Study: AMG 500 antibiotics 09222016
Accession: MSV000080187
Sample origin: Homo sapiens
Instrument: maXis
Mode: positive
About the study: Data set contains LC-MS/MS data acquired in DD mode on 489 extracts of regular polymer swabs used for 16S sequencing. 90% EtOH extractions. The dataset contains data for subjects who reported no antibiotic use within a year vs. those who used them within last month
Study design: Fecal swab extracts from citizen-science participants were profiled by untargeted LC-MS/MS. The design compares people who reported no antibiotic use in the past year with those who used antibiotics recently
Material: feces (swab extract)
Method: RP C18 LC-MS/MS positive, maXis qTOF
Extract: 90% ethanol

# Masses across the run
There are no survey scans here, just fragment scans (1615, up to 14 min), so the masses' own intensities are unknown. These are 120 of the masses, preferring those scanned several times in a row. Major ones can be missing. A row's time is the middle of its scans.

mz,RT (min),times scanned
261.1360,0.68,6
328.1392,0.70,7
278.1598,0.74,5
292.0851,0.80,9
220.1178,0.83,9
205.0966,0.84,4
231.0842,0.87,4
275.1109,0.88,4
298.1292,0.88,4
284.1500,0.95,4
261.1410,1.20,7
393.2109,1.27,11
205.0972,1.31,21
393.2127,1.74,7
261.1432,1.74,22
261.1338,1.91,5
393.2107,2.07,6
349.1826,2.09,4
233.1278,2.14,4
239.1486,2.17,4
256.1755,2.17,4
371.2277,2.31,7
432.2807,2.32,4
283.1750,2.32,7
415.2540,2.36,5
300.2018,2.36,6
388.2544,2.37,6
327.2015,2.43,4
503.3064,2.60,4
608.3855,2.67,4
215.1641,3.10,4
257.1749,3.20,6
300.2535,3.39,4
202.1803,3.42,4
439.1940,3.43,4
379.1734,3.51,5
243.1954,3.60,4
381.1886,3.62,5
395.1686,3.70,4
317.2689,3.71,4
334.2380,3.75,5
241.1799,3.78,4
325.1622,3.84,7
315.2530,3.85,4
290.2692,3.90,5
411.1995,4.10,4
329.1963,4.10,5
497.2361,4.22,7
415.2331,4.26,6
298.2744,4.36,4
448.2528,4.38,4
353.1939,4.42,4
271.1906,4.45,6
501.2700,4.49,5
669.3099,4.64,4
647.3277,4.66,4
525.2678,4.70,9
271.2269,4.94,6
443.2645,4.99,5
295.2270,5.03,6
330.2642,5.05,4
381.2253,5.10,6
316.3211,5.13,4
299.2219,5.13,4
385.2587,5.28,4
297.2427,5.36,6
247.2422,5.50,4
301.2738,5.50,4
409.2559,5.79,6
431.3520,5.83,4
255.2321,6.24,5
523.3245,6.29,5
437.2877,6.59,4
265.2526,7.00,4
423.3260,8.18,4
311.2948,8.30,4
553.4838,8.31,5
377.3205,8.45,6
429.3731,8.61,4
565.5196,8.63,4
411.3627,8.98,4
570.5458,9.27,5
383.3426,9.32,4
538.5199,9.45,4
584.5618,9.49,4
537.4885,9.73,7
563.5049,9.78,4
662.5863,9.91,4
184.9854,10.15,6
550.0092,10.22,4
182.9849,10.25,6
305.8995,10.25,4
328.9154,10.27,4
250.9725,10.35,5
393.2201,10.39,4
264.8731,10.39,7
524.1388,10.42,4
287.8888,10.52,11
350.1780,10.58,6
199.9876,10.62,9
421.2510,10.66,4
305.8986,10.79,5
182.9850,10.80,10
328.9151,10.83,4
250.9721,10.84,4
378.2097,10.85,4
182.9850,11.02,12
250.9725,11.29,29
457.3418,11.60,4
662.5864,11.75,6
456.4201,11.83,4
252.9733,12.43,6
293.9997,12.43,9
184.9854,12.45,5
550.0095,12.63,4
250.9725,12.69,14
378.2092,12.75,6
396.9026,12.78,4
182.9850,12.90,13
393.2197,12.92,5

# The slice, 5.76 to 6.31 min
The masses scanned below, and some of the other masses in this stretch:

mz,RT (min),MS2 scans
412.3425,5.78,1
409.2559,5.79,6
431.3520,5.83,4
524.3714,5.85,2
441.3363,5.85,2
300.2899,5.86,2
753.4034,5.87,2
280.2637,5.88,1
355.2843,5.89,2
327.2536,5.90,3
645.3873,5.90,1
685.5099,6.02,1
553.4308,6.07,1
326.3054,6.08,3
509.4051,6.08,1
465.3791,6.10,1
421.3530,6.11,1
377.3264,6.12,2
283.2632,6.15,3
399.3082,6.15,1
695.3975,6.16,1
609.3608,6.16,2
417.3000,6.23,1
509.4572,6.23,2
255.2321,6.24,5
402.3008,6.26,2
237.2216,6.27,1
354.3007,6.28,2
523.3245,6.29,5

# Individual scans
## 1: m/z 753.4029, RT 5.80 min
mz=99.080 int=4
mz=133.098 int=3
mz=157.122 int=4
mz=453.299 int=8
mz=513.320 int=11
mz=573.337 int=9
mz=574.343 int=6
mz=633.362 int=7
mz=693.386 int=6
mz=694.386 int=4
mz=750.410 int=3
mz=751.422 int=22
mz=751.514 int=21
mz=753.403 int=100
Losses from the precursor: C6H12O6 to 573.337. Fragments with one fitting formula: 157.122 C9H17O2+, 99.080 C6H11O+. Formula: undetermined. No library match.

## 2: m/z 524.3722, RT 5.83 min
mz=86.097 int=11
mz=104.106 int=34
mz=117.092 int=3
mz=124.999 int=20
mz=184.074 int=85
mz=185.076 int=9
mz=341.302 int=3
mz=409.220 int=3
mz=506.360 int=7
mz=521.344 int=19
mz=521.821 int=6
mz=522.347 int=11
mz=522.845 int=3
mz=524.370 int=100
Lipid: LPC 18:0 (C26H54NO7P, [M+H]+).
Peak assignments:
  524.370: C26H55NO7P+ precursor
  506.360: C26H53NO6P+ (H2O lost)
  184.074: C5H15NO4P+
  124.999: C2H6O4P+
  104.106: C5H14NO+
  86.097: C5H12N+

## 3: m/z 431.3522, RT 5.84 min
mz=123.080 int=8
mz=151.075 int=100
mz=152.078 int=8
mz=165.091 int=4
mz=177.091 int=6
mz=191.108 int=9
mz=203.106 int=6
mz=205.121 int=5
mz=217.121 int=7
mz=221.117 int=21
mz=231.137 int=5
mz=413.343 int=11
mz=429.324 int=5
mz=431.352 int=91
Ion formula C28H47O3+; adduct and structure open. Estimated probability 1.00. Class: Prenol lipids.
Peak assignments:
  431.352: C28H47O3+ precursor
  231.137: C15H19O2+
  221.117: C13H17O3+
  217.121: C14H17O2+
  205.121: C13H17O2+
  203.106: C13H15O2+
  177.091: C11H13O2+
  151.075: C9H11O2+
  123.080: C8H11O+

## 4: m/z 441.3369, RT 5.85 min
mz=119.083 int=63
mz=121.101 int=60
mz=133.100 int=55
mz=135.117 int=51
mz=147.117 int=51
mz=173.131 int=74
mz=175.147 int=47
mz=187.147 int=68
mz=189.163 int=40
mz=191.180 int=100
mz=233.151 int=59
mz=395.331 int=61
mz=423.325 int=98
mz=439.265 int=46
Ion formula C29H45O3+; adduct and structure open. Estimated probability 0.99.
Peak assignments:
  423.325: C29H43O2+ (H2O lost)
  395.331: C28H43O+ (CH2O2 lost)
  191.180: C14H23+
  189.163: C14H21+
  187.147: C14H19+
  175.147: C13H19+
  147.117: C11H15+
  133.100: C10H13+
  121.101: C9H13+

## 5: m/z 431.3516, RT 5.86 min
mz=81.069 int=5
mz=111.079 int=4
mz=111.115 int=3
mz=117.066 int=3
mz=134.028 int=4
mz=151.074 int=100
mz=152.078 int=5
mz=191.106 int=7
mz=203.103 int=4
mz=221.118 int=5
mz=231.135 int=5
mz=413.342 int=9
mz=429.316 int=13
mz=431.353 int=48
Formula candidates: C28H47O3+, score 0.72. If C28H47O3+: fragments: 191.106 C12H15O2+, 151.074 C9H11O2+, 81.069 C6H9+. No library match.

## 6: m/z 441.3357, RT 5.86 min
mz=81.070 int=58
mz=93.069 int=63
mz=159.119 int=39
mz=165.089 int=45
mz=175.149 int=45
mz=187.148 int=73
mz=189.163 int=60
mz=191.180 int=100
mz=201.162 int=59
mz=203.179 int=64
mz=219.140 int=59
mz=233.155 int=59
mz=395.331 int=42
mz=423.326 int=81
Ion formula probably C29H45O3+.

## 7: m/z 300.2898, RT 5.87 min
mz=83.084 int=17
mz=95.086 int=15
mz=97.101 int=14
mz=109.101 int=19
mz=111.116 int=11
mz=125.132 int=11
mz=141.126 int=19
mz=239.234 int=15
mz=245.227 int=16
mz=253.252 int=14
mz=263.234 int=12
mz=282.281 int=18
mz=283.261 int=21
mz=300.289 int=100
Ion formula C18H38NO2+; adduct and structure open.

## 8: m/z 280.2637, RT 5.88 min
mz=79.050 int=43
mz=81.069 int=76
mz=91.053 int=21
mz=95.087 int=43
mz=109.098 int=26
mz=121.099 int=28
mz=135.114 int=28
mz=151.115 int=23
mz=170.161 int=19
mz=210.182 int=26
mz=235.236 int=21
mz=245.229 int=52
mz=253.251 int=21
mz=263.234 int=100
Losses from the precursor: HCN to 253.251. Formula: undetermined. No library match.

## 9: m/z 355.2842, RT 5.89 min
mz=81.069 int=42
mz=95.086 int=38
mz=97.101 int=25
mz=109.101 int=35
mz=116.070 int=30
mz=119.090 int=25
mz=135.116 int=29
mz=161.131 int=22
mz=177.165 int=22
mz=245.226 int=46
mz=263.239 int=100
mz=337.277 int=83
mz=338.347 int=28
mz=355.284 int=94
Ion formula C21H39O4+; adduct and structure open.

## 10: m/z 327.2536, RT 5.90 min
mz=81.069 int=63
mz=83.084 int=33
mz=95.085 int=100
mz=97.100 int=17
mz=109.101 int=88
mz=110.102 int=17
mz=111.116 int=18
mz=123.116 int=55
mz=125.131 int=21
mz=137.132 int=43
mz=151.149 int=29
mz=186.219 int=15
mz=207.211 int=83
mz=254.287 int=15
Ion formula C19H35O4+; adduct and structure open. Estimated probability 0.98.
Peak assignments:
  207.211: C15H27+
  137.132: C10H17+
  123.116: C9H15+
  111.116: C8H15+
  109.101: C8H13+
  95.085: C7H11+
  81.069: C6H9+

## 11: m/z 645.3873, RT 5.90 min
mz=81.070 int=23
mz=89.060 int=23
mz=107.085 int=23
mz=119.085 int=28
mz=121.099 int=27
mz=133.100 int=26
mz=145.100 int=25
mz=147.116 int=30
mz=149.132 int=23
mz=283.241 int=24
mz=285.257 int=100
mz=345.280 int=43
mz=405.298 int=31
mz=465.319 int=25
Fragments with one fitting formula: 149.132 C11H17+, 119.085 C9H11+, 107.085 C8H11+, 89.060 C4H9O2+. Formula: undetermined. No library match.

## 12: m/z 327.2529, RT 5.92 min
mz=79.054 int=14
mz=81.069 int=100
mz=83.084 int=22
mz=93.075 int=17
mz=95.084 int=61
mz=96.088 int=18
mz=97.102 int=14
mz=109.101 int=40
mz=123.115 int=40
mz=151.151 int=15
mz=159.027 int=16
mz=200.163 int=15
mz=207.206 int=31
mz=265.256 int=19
Ion formula C19H35O4+; adduct and structure open.

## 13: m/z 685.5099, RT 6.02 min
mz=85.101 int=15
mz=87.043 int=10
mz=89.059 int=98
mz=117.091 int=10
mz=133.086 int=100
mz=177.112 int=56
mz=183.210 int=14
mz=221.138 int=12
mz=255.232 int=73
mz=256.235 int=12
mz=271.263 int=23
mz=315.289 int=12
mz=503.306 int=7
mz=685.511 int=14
Likely formula C35H72O12 ([M+H]+, ion C35H73O12+). Estimated probability 0.81. Class: Organooxygen compounds.
Possible structures for C35H72O12 [M+H]+ (probability):
  CCCCCCCCCCCCCOCCOCCOCCOCCOCCOCCOCCOCCOCCOCCOCCO 0.17
  not listed 0.83
Peak assignments:
  685.511: C35H73O12+ precursor
  315.289: C19H39O3+
  271.263: C17H35O2+
  255.232: C16H31O2+
  221.138: C10H21O5+
  183.210: C13H27+
  177.112: C8H17O4+
  133.086: C6H13O3+
  117.091: C6H13O2+
  89.059: C4H9O2+
  87.043: C4H7O2+
  85.101: C6H13+

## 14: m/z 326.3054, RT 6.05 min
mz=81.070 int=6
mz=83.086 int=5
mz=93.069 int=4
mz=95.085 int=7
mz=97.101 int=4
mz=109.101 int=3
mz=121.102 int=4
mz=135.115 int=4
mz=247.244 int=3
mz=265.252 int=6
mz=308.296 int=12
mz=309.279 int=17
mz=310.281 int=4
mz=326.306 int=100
Ion formula C20H40NO2+; adduct and structure open.

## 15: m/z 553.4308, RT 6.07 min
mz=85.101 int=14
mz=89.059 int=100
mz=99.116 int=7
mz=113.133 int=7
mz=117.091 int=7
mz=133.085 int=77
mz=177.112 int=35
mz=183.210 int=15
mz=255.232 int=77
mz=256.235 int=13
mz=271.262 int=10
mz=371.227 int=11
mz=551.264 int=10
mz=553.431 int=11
Likely formula C29H60O9 ([M+H]+, ion C29H61O9+). Estimated probability 0.86. Class: Organooxygen compounds.
Possible structures for C29H60O9 [M+H]+ (probability):
  CCCCCCCCCCCCCOCCOCCOCCOCCOCCOCCOCCOCCO 0.28
  not listed 0.72
Peak assignments:
  553.431: C29H61O9+ precursor
  371.227: C16H35O9+
  271.262: C17H35O2+
  255.232: C16H31O2+
  183.210: C13H27+
  177.112: C8H17O4+
  133.085: C6H13O3+
  117.091: C6H13O2+
  113.133: C8H17+
  99.116: C7H15+
  89.059: C4H9O2+
  85.101: C6H13+

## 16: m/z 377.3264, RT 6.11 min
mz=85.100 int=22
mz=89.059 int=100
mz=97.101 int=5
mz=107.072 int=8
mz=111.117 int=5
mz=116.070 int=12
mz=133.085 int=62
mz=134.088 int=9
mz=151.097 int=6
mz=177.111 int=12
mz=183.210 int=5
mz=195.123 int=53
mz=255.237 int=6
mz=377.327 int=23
Likely formula C21H44O5 ([M+H]+, ion C21H45O5+). Estimated probability 0.98. Class: Organooxygen compounds.
Possible structures for C21H44O5 [M+H]+ (probability):
  2-[2-[2-(2-tridecoxyethoxy)ethoxy]ethoxy]ethanol, CCCCCCCCCCCCCOCCOCCOCCOCCO 0.43
  2-[2-[2-[2-(11-methyldodecoxy)ethoxy]ethoxy]ethoxy]ethanol, CC(C)CCCCCCCCCCOCCOCCOCCOCCO 0.05
  not listed 0.52
Peak assignments:
  377.327: C21H45O5+ precursor
  183.210: C13H27+
  111.117: C8H15+
  97.101: C7H13+
  85.100: C6H13+

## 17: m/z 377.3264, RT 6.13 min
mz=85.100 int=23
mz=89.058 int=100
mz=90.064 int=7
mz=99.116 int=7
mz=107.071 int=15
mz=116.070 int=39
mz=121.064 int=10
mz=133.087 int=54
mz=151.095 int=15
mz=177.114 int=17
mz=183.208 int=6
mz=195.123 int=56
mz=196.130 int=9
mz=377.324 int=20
Ion formula C21H45O5+; adduct and structure open. A better scan would help confirm this.

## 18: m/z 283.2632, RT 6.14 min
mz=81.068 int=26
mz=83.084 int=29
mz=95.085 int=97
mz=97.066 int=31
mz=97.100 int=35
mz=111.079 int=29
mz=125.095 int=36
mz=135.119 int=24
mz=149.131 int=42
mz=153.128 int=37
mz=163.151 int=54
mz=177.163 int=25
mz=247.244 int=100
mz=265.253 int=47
Ion formula C18H35O2+; adduct and structure open. A better scan would help confirm this.

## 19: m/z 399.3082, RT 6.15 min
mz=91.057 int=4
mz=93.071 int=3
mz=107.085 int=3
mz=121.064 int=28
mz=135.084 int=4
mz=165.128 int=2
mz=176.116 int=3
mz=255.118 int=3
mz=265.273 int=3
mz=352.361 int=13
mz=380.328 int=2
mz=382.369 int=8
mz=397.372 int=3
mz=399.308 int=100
Appears at about the same time as scan 16, and the two masses fit one molecule, C21H44O5, as [M+H]+ there and [M+Na]+ here. So this ion is probably C21H44NaO5+.
Peak assignments:
  399.308: C21H44NaO5+ precursor
  121.064: C8H9O+
  107.085: C8H11+
  93.071: C7H9+

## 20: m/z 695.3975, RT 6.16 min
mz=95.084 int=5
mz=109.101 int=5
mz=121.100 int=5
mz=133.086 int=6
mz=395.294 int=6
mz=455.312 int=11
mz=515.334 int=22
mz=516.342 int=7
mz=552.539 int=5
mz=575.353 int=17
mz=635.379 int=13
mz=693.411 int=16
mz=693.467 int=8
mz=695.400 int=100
Fragments with one fitting formula: 121.100 C9H13+. Formula: undetermined. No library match.

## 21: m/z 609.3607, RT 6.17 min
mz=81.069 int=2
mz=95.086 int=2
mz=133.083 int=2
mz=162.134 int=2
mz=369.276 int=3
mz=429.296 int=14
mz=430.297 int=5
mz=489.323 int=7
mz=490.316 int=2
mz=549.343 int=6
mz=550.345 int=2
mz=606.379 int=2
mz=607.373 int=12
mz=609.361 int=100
Losses from the precursor: C6H12O6 to 429.296. Fragments with one fitting formula: 95.086 C7H11+, 81.069 C6H9+. Formula: undetermined. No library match.

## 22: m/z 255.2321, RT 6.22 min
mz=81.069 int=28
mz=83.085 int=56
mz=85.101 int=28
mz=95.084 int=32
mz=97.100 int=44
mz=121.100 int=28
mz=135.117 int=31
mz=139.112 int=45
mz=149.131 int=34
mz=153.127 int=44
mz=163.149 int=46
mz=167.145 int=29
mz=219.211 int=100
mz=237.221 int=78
Ion formula C16H31O2+; adduct and structure open. Estimated probability 1.00.
Peak assignments:
  237.221: C16H29O+ (H2O lost)
  219.211: C16H27+ (2 H2O lost)
  153.127: C10H17O+
  139.112: C9H15O+
  135.117: C10H15+
  121.100: C9H13+
  97.100: C7H13+
  85.101: C6H13+
  83.085: C6H11+
  81.069: C6H9+

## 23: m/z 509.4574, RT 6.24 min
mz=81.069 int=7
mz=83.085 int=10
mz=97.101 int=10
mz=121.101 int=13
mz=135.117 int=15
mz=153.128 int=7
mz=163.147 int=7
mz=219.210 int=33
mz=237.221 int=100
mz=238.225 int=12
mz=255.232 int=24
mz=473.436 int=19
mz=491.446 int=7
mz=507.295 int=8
Ion formula C32H61O4+; adduct and structure open. Estimated probability 1.00.
Peak assignments:
  237.221: C16H29O+
  219.210: C16H27+
  163.147: C12H19+
  153.128: C10H17O+
  135.117: C10H15+
  121.101: C9H13+
  97.101: C7H13+
  83.085: C6H11+
  81.069: C6H9+

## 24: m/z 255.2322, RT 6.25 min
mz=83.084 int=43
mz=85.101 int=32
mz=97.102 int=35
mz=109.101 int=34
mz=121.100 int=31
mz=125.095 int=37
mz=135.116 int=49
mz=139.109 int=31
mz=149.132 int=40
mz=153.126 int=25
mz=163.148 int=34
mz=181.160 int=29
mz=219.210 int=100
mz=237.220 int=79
Ion formula C16H31O2+; adduct and structure open. Estimated probability 1.00.
Peak assignments:
  237.220: C16H29O+ (H2O lost)
  219.210: C16H27+ (2 H2O lost)
  135.116: C10H15+
  125.095: C8H13O+
  121.100: C9H13+
  109.101: C8H13+
  97.102: C7H13+
  85.101: C6H13+
  83.084: C6H11+

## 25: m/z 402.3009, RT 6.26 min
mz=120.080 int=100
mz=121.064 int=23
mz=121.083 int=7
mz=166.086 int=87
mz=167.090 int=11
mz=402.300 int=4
Likely formula C25H39NO3 ([M+H]+, ion C25H40NO3+). Estimated probability 0.97. Class: Carboxylic acids and derivatives.
Peak assignments:
  402.300: C25H40NO3+ precursor
  166.086: C9H12NO2+
  121.064: C8H9O+
  120.080: C8H10N+

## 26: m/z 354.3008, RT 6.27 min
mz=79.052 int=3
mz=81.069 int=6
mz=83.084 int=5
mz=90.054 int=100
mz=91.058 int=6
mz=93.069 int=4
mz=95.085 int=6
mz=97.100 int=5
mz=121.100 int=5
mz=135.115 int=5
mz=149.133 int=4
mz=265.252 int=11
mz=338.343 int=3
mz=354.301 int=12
Lipid FA 18:1 amide of alanine (C21H39NO3, [M+H]+), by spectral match. Double-bond position and branching are not determined. Class: N-acyl amide.
Peak assignments:
  354.301: C21H40NO3+ precursor
  265.252: C18H33O+ (C3H7NO2 lost)
  149.133: C11H17+
  121.100: C9H13+
  97.100: C7H13+
  95.085: C7H11+
  93.069: C7H9+
  90.054: C3H8NO2+
  83.084: C6H11+
  81.069: C6H9+

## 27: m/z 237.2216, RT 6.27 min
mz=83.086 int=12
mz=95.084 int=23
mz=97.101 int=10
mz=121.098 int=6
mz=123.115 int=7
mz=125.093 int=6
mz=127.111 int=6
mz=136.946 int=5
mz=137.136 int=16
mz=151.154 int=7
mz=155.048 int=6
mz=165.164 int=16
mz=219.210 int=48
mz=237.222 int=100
Likely formula C16H28O ([M+H]+, ion C16H29O+). Estimated probability 0.82.
Peak assignments:
  237.222: C16H29O+ precursor
  219.210: C16H27+ (H2O lost)
  165.164: C12H21+ (C4H8O lost)
  127.111: C8H15O+
  97.101: C7H13+
  83.086: C6H11+

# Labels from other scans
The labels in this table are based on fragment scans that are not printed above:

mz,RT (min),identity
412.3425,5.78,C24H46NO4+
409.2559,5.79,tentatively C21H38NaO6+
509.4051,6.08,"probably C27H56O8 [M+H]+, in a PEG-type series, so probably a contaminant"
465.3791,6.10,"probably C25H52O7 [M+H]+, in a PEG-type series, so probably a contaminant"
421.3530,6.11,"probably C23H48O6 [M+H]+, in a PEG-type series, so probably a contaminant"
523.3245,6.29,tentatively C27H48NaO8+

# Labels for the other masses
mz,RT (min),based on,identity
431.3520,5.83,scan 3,C28H47O3+
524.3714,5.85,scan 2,"LPC 18:0, C26H54NO7P [M+H]+"
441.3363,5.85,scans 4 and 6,C29H45O3+
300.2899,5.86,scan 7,probably C18H38NO2+
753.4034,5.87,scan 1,unassigned
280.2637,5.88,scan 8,unassigned
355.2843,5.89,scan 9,probably C21H39O4+
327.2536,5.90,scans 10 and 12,C19H35O4+
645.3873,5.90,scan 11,unassigned
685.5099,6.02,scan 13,probably C35H72O12 [M+H]+
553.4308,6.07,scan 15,"probably C29H60O9 [M+H]+, in a PEG-type series, so probably a contaminant"
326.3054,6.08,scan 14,probably C20H40NO2+
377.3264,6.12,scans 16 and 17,"probably C21H44O5 [M+H]+, in a PEG-type series, so probably a contaminant"
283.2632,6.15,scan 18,probably C18H35O2+
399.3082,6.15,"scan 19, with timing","probably [M+Na]+ of the molecule that gives 377.3264 (C21H44O5), in a PEG-type series, so probably a contaminant"
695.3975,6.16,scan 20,unassigned
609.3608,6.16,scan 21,unassigned
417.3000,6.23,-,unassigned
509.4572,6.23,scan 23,C32H61O4+
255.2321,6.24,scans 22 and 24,C16H31O2+
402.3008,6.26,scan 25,probably C25H39NO3 [M+H]+
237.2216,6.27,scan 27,probably C16H28O [M+H]+
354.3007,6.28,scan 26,"putatively FA 18:1 amide of alanine, C21H39NO3 [M+H]+"

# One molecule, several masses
- At 6.12 min, 2 masses probably come from one molecule, C21H44O5, in a PEG-type series, so probably a contaminant: 377.3264 [M+H]+ and 399.3082 [M+Na]+.